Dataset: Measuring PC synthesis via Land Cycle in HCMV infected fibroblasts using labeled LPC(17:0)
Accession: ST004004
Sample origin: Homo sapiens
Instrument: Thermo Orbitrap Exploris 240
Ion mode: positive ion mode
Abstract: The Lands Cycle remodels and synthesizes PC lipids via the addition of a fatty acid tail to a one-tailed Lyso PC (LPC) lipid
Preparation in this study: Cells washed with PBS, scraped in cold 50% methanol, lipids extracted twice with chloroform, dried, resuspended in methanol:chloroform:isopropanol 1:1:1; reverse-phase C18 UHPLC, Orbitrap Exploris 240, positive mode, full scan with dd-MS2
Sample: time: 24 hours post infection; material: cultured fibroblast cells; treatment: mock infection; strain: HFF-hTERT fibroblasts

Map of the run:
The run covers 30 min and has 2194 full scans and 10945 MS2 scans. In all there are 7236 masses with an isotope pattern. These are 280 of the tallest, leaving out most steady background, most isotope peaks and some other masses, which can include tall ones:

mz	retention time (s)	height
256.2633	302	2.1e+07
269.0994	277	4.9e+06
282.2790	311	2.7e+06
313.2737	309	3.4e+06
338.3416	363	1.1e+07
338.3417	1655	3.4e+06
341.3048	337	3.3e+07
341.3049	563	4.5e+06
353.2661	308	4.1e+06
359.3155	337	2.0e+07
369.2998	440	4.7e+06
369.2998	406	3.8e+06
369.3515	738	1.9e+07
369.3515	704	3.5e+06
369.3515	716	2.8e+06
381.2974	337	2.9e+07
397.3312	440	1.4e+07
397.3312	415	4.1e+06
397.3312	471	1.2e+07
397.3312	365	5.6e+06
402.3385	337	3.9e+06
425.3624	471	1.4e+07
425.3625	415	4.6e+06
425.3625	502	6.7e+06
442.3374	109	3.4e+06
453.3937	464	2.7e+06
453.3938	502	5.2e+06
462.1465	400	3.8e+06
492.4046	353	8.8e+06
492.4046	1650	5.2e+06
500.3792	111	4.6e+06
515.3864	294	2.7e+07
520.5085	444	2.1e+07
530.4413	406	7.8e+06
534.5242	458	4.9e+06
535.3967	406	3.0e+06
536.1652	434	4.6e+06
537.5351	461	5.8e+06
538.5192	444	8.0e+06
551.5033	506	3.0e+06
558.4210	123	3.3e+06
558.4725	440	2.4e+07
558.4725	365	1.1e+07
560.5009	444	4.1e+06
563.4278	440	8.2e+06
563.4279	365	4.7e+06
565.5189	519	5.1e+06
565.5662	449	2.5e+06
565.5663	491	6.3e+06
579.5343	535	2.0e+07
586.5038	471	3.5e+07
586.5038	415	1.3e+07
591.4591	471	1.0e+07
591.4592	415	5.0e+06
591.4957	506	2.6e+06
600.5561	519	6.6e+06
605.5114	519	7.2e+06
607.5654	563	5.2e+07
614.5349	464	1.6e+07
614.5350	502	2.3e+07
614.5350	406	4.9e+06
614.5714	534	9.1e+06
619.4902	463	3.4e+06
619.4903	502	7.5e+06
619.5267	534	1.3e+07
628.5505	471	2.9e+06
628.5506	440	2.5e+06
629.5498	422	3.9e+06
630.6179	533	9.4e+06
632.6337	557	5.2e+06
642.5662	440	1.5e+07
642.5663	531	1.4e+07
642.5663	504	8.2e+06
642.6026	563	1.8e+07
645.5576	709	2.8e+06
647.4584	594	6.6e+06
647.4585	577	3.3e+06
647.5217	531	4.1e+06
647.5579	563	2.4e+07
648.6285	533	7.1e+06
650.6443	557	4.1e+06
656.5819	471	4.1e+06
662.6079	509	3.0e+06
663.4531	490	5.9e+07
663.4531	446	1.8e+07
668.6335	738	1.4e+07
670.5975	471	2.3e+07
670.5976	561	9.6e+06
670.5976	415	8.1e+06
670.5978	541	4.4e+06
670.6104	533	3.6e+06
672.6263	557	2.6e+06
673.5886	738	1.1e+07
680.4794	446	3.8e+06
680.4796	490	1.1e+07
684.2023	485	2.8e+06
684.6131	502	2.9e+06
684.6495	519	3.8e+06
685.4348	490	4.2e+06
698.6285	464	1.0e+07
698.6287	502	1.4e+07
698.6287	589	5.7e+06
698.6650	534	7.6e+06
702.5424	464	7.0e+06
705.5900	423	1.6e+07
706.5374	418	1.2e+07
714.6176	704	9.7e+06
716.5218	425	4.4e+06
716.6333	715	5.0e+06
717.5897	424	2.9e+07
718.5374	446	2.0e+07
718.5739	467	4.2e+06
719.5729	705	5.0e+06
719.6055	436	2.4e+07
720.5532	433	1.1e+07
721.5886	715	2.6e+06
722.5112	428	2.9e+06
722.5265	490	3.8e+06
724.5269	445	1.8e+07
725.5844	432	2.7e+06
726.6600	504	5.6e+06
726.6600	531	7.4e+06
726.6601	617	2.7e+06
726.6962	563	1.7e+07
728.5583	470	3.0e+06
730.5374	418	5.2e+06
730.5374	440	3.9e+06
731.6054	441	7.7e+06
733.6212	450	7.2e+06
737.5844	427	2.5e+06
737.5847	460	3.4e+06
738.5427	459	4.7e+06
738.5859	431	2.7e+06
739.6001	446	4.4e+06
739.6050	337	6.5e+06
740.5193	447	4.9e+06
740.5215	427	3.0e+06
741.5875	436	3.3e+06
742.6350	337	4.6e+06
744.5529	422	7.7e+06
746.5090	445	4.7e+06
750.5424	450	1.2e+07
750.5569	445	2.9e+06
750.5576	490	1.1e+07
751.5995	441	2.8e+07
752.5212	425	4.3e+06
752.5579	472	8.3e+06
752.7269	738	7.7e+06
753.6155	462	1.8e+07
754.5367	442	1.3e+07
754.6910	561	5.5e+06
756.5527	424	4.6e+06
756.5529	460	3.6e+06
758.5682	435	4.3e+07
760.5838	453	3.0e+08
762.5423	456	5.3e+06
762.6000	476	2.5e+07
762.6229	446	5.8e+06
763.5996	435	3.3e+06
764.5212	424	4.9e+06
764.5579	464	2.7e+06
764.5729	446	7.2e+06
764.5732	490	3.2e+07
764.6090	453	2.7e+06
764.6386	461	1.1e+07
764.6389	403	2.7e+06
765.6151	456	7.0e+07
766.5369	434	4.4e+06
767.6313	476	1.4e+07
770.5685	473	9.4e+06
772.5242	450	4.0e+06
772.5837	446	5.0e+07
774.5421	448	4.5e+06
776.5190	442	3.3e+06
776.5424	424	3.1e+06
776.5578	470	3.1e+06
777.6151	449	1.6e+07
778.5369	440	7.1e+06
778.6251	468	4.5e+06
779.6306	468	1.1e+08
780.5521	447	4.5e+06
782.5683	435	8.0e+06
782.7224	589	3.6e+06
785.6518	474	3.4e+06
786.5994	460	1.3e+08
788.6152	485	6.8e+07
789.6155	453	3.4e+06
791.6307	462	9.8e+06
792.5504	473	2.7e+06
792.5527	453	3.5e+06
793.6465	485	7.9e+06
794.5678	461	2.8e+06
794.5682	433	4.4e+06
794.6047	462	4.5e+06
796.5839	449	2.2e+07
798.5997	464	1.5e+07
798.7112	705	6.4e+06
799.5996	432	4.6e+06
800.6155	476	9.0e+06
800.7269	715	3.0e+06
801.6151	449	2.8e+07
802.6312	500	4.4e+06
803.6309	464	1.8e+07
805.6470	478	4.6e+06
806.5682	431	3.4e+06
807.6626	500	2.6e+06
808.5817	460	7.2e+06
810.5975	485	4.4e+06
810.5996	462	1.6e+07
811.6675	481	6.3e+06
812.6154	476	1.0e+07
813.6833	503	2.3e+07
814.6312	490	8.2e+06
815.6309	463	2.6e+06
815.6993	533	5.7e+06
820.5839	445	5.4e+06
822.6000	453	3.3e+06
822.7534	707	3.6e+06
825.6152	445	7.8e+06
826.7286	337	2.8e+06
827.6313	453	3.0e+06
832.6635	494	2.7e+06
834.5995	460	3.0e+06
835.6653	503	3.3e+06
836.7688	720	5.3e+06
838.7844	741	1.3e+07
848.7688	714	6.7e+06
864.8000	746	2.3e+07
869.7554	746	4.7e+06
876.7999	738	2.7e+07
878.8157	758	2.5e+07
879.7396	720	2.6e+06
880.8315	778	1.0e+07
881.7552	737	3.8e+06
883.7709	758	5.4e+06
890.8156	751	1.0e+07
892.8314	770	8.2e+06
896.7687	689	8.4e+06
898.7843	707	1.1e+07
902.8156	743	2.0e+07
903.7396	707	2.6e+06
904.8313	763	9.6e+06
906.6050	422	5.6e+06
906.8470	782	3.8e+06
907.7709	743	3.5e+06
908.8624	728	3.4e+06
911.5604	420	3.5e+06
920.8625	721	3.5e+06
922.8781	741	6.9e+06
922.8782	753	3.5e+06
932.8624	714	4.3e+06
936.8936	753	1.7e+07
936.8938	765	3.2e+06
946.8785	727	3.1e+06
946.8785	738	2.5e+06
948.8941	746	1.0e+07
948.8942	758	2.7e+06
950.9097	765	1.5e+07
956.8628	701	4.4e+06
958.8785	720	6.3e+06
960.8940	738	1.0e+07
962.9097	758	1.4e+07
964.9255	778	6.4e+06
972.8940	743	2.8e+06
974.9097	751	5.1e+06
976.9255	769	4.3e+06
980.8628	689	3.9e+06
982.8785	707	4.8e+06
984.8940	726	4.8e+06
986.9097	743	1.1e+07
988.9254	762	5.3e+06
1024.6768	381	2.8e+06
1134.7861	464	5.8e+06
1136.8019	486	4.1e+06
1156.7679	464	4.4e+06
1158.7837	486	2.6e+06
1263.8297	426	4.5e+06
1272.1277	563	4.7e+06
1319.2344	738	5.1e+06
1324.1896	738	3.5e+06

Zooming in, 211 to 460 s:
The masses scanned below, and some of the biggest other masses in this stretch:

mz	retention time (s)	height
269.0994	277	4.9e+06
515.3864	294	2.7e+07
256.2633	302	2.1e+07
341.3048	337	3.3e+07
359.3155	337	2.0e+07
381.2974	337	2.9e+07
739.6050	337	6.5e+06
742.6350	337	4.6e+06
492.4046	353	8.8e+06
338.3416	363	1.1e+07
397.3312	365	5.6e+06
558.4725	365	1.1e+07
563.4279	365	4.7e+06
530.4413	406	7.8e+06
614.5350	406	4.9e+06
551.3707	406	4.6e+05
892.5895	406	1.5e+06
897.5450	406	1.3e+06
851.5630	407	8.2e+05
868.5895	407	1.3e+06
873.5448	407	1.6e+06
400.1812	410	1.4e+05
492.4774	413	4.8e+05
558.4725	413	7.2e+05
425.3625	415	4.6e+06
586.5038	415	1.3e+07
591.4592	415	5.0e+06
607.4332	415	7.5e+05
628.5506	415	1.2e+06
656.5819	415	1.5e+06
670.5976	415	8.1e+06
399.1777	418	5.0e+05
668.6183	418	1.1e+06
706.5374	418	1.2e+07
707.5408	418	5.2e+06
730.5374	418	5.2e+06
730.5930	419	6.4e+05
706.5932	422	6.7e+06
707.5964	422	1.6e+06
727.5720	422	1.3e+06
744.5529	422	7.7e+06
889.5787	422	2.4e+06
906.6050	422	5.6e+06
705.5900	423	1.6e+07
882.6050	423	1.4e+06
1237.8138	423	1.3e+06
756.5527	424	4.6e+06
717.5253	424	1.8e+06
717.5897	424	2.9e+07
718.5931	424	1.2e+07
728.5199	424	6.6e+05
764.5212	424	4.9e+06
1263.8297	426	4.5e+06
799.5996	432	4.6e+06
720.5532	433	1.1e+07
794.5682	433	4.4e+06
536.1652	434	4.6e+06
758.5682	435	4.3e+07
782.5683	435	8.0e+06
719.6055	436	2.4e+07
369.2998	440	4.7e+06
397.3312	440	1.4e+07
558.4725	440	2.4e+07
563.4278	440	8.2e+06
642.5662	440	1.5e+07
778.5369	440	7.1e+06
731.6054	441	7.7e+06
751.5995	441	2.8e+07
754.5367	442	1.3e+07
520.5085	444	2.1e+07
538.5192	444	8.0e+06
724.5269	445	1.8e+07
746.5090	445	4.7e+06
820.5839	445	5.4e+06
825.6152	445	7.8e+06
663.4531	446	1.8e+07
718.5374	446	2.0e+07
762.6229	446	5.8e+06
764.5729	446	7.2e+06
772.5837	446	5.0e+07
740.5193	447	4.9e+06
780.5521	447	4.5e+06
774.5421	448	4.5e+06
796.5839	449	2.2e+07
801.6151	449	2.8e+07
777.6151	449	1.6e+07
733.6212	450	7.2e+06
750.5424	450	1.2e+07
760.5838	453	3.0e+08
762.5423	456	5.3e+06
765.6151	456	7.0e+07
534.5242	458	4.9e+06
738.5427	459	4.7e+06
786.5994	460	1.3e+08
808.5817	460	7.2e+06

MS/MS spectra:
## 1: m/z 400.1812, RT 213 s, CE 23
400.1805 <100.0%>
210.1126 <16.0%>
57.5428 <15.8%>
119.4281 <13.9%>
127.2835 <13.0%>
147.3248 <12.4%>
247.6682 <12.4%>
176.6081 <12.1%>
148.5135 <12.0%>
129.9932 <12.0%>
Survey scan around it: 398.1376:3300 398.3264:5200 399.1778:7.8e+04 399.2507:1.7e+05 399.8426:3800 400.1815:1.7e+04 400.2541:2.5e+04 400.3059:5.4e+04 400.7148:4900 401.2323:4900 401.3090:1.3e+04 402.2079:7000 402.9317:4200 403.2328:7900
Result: Best ion formula, uncertain: C21H28NaO6+. The selected precursor is its M+1 isotope peak. The spectrum may be mixed.

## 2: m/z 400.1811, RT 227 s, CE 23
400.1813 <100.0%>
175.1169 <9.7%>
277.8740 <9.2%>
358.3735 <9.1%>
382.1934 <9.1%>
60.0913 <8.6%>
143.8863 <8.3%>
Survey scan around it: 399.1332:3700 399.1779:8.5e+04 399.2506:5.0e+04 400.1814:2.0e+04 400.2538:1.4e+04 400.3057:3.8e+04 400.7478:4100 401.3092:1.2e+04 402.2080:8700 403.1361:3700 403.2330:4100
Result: Best ion formula, uncertain: C21H28NaO6+. The selected precursor is its M+1 isotope peak. The spectrum may be mixed.

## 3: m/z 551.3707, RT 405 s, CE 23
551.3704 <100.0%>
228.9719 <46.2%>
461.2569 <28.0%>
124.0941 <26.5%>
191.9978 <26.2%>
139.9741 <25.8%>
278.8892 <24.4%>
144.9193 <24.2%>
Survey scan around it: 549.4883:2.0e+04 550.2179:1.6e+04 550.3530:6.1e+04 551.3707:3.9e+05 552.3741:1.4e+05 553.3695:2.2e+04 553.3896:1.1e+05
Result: Best ion formula, uncertain: C30H56KO6+. This ion alone may not settle the call.

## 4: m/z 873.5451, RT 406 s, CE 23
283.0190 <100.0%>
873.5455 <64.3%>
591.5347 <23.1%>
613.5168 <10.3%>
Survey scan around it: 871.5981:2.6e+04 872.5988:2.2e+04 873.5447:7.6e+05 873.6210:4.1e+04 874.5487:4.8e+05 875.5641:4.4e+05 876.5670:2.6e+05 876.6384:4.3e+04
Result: Ion C44H83NaO13P+, likely [M+Na]+ of C44H83O13P; structure open. Class: Glycerophospholipids.

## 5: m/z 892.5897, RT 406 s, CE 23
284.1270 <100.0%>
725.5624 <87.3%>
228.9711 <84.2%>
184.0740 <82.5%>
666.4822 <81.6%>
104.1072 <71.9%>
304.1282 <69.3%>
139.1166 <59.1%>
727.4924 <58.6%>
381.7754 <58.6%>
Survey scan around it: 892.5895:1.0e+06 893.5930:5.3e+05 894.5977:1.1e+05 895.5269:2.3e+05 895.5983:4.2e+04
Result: Best ion formula, uncertain: C46H87NO13P+. This ion alone may not settle the call.

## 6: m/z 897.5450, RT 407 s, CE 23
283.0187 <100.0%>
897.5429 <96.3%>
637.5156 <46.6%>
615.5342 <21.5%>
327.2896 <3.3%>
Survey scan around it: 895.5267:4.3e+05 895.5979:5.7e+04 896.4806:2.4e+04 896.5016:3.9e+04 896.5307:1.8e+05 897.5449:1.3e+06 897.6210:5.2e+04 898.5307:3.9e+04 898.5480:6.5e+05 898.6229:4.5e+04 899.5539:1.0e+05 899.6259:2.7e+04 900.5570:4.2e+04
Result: Ion C46H83NaO13P+, likely [M+Na]+ of C46H83O13P; structure open. Class: Glycerophospholipids.

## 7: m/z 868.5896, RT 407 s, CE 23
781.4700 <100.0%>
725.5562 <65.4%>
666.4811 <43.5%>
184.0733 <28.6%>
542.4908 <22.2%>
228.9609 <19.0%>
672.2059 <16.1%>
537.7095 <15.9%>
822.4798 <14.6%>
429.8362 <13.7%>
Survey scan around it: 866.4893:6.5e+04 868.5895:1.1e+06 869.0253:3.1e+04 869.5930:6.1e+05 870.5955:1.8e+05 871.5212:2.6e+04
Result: Comes out with scan 4, and the two masses fit one molecule, C44H83O13P, as [M+Na]+ there and [M+NH4]+ here. That would make the ion C44H87NO13P+.

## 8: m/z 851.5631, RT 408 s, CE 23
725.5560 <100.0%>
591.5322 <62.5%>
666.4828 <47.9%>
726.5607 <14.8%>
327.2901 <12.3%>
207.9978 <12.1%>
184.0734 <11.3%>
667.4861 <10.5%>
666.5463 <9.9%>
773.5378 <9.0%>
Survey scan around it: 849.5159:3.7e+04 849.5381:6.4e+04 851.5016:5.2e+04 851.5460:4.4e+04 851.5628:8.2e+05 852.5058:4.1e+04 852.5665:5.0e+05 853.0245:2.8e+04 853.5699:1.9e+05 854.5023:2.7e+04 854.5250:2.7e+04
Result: Elutes with scan 4, and the two masses fit one molecule, C44H83O13P, as [M+Na]+ there and [M+H]+ here. Tentatively the lipid PI 35:1 (C44H83O13P, [M+H]+). This ion alone may not settle the call.

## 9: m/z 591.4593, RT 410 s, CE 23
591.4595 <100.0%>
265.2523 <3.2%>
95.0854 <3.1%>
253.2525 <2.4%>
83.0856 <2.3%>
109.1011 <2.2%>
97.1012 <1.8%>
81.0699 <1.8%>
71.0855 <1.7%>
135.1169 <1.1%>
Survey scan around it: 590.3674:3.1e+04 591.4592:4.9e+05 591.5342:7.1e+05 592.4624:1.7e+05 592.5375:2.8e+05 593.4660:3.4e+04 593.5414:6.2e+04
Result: Best ion formula, uncertain: C34H64NaO6+. The spectrum may be mixed.

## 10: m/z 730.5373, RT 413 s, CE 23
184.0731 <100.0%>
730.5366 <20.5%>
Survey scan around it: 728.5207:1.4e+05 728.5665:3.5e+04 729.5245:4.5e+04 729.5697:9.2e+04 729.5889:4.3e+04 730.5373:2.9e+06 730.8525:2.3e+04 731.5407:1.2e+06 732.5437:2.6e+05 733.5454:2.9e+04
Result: Ion C40H77NO8P+, likely [M+H]+ of C40H76NO8P; structure open. Class: Glycerophospholipids.

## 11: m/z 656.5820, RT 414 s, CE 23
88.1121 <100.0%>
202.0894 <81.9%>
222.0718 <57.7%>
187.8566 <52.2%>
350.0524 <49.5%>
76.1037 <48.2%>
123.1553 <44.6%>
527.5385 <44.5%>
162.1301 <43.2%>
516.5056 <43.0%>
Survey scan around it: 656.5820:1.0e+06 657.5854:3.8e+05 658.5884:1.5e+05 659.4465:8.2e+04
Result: Precursor loses C5H7NO3 to 527.5385. Best ion formula, uncertain: C39H78NO6+. Some main peaks are unassigned, so the spectrum may be mixed.

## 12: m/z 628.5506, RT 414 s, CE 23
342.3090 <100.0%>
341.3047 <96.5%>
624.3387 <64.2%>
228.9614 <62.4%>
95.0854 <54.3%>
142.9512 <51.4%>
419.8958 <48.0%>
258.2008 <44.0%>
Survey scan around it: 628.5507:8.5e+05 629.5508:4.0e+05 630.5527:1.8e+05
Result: Best ion formula, uncertain: C37H74NO6+. This scan alone may not settle the call.

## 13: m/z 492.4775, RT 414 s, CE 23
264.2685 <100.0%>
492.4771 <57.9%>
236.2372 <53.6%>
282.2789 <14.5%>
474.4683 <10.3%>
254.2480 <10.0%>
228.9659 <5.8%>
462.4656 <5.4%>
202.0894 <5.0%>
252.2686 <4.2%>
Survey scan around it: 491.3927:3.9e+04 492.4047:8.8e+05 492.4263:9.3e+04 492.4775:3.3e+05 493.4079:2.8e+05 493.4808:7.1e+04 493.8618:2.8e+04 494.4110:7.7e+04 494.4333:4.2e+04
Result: Tentatively the lipid Cer 32:1;O2 (C32H63NO3, [M+H-H2O]+). The spectrum may be mixed.

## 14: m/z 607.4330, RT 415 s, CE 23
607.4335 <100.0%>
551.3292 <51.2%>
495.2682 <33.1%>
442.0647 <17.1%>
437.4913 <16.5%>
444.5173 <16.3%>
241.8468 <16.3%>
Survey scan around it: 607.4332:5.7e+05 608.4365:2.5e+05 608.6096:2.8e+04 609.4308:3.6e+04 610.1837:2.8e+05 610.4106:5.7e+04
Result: Comes out with scan 9, and together they fit one molecule, C34H64O6, as [M+Na]+ there and [M+K]+ here. So this ion is probably C34H64KO6+.

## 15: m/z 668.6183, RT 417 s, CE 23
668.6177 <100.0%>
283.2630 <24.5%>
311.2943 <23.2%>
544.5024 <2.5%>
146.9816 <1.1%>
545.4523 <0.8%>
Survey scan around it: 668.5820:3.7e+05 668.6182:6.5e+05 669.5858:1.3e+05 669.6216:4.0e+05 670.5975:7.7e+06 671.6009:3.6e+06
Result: Best ion formula, uncertain: C41H82NO5+.

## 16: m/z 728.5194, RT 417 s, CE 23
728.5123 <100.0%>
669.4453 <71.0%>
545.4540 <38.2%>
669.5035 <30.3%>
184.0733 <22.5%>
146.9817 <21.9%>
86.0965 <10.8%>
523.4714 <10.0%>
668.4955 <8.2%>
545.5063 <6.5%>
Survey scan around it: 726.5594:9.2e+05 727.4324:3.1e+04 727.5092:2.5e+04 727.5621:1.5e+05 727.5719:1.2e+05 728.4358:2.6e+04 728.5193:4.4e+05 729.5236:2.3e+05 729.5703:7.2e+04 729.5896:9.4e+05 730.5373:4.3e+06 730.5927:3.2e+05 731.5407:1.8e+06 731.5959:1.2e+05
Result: Precursor loses C3H9N to 669.4453.

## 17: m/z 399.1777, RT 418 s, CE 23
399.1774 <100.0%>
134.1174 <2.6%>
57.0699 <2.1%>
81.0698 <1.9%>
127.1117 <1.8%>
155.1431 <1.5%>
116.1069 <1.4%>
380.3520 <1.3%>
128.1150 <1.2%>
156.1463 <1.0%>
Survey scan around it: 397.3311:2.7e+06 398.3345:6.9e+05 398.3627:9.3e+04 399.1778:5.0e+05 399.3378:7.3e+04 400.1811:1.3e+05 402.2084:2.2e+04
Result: Unknown.

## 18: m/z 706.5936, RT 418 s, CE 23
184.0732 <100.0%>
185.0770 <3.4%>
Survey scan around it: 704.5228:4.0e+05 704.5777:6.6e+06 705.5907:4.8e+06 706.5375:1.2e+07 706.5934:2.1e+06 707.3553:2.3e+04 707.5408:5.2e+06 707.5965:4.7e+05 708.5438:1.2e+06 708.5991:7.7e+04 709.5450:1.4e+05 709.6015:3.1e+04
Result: Likely the lipid SM 34:0;O2 (C39H81N2O6P, [M+H]+). The selected precursor is its M+1 isotope peak. The spectrum may be mixed.

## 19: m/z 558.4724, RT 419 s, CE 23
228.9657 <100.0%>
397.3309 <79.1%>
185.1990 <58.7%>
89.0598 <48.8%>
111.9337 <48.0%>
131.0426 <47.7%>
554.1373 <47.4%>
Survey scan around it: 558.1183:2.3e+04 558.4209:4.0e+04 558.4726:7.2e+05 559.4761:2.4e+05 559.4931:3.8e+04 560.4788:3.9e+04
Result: Best ion formula, uncertain: C32H64NO6+. This scan alone may not settle the call.

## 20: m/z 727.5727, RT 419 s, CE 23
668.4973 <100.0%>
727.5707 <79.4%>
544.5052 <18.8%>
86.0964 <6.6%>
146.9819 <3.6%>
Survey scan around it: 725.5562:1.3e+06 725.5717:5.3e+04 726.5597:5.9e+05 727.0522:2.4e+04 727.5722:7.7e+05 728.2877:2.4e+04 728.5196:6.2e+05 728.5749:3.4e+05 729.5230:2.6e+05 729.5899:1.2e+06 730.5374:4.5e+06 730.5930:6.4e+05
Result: Ion C39H81N2NaO6P+, likely [M+Na]+ of C39H81N2O6P; structure open.

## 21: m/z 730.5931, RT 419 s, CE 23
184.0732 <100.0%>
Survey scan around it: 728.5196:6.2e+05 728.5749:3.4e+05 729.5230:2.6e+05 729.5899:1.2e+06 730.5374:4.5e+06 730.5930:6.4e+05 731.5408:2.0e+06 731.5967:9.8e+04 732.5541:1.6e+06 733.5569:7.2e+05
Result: Lipid SM 36:2;O2 (C41H81N2O6P, [M+H]+); chains and positions are not fixed. The selected precursor is its M+1 isotope peak. The spectrum may be mixed.

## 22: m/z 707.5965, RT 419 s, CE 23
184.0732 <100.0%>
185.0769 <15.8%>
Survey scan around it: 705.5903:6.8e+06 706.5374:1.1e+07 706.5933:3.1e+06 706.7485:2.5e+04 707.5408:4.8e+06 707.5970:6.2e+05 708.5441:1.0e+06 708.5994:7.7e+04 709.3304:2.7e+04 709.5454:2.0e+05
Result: Likely the lipid SM 34:0;O2 (C39H81N2O6P, [M+H]+). The selected precursor is its M+2 isotope peak. The spectrum may be mixed.

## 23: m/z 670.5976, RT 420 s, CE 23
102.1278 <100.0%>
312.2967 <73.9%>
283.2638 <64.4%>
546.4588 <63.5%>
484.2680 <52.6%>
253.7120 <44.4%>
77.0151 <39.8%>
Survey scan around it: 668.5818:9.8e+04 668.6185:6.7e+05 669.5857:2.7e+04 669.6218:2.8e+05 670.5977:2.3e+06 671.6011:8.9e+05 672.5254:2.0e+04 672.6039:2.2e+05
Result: Best ion formula, uncertain: C40H80NO6+.

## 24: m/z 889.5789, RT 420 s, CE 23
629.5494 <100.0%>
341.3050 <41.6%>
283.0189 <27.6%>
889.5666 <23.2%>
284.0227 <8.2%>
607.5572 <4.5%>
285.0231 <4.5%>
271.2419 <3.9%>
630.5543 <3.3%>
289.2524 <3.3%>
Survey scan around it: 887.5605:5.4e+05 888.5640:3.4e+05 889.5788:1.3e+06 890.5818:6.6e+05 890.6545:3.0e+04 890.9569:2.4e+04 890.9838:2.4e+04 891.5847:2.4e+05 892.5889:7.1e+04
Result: Tentatively the lipid PI 38:3 (C47H85O13P, [M+H]+).

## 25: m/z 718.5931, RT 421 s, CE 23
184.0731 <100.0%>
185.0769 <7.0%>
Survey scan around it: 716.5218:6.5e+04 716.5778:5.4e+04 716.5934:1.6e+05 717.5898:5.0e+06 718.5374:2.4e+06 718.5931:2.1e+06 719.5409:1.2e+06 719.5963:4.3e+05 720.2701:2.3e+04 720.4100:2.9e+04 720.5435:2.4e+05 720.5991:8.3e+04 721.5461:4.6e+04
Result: Lipid SM 35:1;O2 (C40H81N2O6P, [M+H]+); chains and positions are not fixed. The selected precursor is its M+1 isotope peak. The spectrum may be mixed.

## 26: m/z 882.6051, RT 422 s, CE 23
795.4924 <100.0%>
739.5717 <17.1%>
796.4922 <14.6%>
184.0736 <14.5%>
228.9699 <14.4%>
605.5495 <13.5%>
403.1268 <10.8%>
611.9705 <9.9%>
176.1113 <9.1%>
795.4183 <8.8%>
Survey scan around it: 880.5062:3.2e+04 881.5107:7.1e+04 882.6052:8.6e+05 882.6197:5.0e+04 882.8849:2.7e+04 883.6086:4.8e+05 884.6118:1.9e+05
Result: Ion formula C45H89NO13P+; adduct and structure open. This ion alone may not settle the call.

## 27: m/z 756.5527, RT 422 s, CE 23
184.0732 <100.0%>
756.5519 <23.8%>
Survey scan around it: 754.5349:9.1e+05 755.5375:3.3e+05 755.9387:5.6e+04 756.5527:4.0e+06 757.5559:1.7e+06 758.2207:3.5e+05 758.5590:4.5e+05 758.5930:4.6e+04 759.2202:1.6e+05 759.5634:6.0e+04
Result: Ion C42H79NO8P+, likely [M+H]+ of C42H78NO8P; structure open. Class: Glycerophospholipids.

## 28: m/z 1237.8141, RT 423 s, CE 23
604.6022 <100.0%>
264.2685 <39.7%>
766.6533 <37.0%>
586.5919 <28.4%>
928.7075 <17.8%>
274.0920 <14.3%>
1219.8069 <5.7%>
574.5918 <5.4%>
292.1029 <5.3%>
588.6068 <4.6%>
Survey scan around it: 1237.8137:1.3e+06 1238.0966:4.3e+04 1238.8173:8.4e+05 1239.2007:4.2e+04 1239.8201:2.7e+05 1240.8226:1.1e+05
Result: Ion C63H117N2O21+, likely [M+H]+ of C63H116N2O21; structure open. Some main peaks are unassigned, so the spectrum may be mixed.

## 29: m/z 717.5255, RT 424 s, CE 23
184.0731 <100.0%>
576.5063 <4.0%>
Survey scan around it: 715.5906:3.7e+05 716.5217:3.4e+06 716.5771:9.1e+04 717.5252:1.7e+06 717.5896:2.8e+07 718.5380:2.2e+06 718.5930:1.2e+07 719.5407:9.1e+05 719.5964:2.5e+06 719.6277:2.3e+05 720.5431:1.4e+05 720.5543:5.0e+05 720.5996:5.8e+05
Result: Ion formula C39H75NO8P+; adduct and structure open. Class: Glycerophospholipids. The selected precursor is its M+1 isotope peak. The spectrum may be mixed.

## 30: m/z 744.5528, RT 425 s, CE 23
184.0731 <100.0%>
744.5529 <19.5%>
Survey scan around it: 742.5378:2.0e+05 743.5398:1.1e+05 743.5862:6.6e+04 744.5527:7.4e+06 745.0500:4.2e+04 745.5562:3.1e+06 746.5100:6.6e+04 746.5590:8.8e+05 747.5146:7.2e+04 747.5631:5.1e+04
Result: Ion C41H79NO8P+, likely [M+H]+ of C41H78NO8P; structure open. Class: Glycerophospholipids. This scan alone may not settle the call.

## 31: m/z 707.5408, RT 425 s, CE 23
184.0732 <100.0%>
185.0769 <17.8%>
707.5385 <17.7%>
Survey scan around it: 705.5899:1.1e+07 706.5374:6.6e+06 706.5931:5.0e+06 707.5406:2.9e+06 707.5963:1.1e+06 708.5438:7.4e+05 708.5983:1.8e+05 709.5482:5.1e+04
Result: Likely the lipid PC 30:0 (C38H76NO8P, [M+H]+). The selected precursor is its M+1 isotope peak.

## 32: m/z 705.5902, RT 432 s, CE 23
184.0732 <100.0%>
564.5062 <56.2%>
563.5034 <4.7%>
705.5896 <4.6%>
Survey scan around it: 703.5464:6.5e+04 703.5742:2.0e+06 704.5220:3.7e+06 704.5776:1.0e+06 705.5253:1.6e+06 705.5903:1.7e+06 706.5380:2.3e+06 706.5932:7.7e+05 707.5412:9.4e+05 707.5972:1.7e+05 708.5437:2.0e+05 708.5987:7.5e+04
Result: This mass peaks at the same time as that of scan 20, and the two masses fit one molecule, C39H81N2O6P, as [M+Na]+ there and [M+H]+ here. Lipid SM 34:0;O2 (C39H81N2O6P, [M+H]+); chains and positions are not fixed.

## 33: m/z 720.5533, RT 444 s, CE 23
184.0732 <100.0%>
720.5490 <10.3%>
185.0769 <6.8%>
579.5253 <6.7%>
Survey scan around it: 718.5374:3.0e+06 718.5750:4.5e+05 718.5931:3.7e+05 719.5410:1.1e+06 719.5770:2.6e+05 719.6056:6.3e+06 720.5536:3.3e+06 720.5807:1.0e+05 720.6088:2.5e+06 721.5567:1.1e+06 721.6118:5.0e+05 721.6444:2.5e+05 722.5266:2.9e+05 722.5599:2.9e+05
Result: Likely the lipid PC 31:0 (C39H78NO8P, [M+H]+).

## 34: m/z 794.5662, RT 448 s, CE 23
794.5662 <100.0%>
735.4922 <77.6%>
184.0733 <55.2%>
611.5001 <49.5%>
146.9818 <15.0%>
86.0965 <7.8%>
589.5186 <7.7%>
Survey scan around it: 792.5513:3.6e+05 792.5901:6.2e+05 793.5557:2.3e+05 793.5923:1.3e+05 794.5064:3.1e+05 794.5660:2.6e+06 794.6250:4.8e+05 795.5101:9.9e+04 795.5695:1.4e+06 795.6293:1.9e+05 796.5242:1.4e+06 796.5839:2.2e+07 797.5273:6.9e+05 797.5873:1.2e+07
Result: Precursor loses C3H9N to 735.4922. Best ion formula, uncertain: C43H82NNaO8P+. Class: Glycerophospholipids.

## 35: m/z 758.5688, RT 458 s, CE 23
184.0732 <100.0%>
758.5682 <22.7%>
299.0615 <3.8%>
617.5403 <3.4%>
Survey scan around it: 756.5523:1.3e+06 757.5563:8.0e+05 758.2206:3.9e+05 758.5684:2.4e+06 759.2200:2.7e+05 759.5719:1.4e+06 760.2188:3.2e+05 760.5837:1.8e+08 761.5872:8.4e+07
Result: Level 3: PC 34:2 | C42H80NO8P | [M+H]+.

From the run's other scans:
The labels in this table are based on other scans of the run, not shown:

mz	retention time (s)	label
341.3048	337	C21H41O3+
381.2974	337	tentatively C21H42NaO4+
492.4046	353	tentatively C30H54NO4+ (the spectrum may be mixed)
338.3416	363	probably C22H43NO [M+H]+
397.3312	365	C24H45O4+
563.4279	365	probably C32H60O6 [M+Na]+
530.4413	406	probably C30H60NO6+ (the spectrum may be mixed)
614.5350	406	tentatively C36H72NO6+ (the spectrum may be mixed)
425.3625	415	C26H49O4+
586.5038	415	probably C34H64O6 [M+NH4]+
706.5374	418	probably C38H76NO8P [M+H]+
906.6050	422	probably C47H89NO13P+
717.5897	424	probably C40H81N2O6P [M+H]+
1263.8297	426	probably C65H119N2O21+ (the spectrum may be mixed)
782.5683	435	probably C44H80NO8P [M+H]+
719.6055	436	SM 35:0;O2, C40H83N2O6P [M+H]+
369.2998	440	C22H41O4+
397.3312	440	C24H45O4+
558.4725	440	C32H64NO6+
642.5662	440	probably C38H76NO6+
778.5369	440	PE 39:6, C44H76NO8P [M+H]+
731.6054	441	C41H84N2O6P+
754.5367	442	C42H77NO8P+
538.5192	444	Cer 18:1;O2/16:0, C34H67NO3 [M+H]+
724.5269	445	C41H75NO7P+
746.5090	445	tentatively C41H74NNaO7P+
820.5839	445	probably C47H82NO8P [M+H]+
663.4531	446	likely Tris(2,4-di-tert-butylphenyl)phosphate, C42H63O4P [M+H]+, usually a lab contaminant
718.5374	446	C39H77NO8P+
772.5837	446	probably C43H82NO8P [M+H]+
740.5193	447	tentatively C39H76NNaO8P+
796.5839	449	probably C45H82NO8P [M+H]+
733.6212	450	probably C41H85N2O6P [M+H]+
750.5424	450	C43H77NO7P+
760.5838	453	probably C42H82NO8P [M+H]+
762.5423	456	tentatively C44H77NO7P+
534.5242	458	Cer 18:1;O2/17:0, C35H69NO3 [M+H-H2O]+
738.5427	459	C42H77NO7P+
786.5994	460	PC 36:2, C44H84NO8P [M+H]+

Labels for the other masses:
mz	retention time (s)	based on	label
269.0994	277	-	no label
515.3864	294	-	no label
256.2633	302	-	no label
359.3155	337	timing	probably [M+H]+ of the molecule that gives 381.2974 (tentatively C21H42O4)
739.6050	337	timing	probably [2M+Na]+ of the molecule that gives 381.2974 (tentatively C21H42O4)
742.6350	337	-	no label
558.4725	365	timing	probably [M+NH4]+ of the molecule that gives 563.4279 (C32H60O6)
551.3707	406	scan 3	tentatively C30H56KO6+
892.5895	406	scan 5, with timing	probably [M+NH4]+ of the molecule that gives 897.5450 (C46H83O13P)
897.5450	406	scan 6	probably C46H83O13P [M+Na]+
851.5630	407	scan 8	tentatively PI 35:1, C44H83O13P [M+H]+
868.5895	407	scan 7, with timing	probably [M+NH4]+ of the molecule that gives 851.5630 (tentatively PI 35:1)
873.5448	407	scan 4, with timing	probably [M+Na]+ of the molecule that gives 851.5630 (tentatively PI 35:1)
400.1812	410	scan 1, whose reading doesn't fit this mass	no label
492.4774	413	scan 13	tentatively Cer 32:1;O2, C32H63NO3 [M+H-H2O]+ (the spectrum may be mixed)
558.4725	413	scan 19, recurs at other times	tentatively C32H64NO6+ (perhaps background, or a peak's tail)
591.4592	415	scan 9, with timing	probably [M+Na]+ of the molecule that gives 586.5038 (C34H64O6)
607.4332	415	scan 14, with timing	probably [M+K]+ of the molecule that gives 586.5038 (C34H64O6)
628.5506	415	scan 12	tentatively C37H74NO6+
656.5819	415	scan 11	tentatively C39H78NO6+ (the spectrum may be mixed)
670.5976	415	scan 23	tentatively C40H80NO6+
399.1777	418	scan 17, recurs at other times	no label (perhaps background, or a peak's tail)
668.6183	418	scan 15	tentatively C41H82NO5+
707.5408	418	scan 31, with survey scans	probably an isotope peak of 706.5374
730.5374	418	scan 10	probably C40H76NO8P [M+H]+
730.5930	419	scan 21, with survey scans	probably an isotope peak of 729.5898
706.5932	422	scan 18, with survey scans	probably an isotope peak of 705.5900
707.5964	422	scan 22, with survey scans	probably an isotope peak of 705.5900
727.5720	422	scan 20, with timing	probably [M+Na]+ of the molecule that gives 705.5900 (SM 34:0;O2)
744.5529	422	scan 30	probably C41H78NO8P [M+H]+
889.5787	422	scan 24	tentatively PI 38:3, C47H85O13P [M+H]+
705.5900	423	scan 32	SM 34:0;O2, C39H81N2O6P [M+H]+
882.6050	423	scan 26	probably C45H89NO13P+
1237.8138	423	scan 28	probably C63H116N2O21 [M+H]+ (the spectrum may be mixed)
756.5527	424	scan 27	probably C42H78NO8P [M+H]+
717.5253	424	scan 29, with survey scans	probably an isotope peak of 716.5218
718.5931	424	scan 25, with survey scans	probably an isotope peak of 717.5897
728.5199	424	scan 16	no label
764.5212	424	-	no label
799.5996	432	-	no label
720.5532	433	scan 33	likely PC 31:0, C39H78NO8P [M+H]+
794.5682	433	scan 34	tentatively C43H82NNaO8P+
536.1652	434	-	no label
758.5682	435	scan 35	PC 34:2, C42H80NO8P [M+H]+
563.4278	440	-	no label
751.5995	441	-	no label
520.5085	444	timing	probably [M+H-H2O]+ of the molecule that gives 538.5192 (Cer 18:1;O2/16:0)
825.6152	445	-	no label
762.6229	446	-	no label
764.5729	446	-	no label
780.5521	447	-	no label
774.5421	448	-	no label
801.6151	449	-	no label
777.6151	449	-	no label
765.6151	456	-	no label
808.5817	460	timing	probably [M+Na]+ of the molecule that gives 786.5994 (PC 36:2)

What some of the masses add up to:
- At 337 s, 3 masses probably come from one molecule, C21H42O4: 381.2974 [M+Na]+, 359.3155 [M+H]+ and 739.6050 [2M+Na]+.
- At 365 s, 2 masses probably come from one molecule, C32H60O6: 563.4279 [M+Na]+ and 558.4725 [M+NH4]+.
- At 406 s, 2 masses probably come from one molecule, C46H83O13P: 897.5450 [M+Na]+ and 892.5895 [M+NH4]+.
- At 407 s, 3 masses probably come from one molecule, tentatively PI 35:1 (C44H83O13P): 851.5630 [M+H]+, 873.5448 [M+Na]+ and 868.5895 [M+NH4]+.
- At 415 s, 3 masses probably come from one molecule, C34H64O6: 586.5038 [M+NH4]+, 591.4592 [M+Na]+ and 607.4332 [M+K]+.
- At 423 s, 2 masses probably come from one molecule, SM 34:0;O2 (C39H81N2O6P): 705.5900 [M+H]+ and 727.5720 [M+Na]+.
- At 444 s, 2 masses probably come from one molecule, Cer 18:1;O2/16:0 (C34H67NO3): 538.5192 [M+H]+ and 520.5085 [M+H-H2O]+.
- At 460 s, 2 masses probably come from one molecule, PC 36:2 (C44H84NO8P): 786.5994 [M+H]+ and 808.5817 [M+Na]+.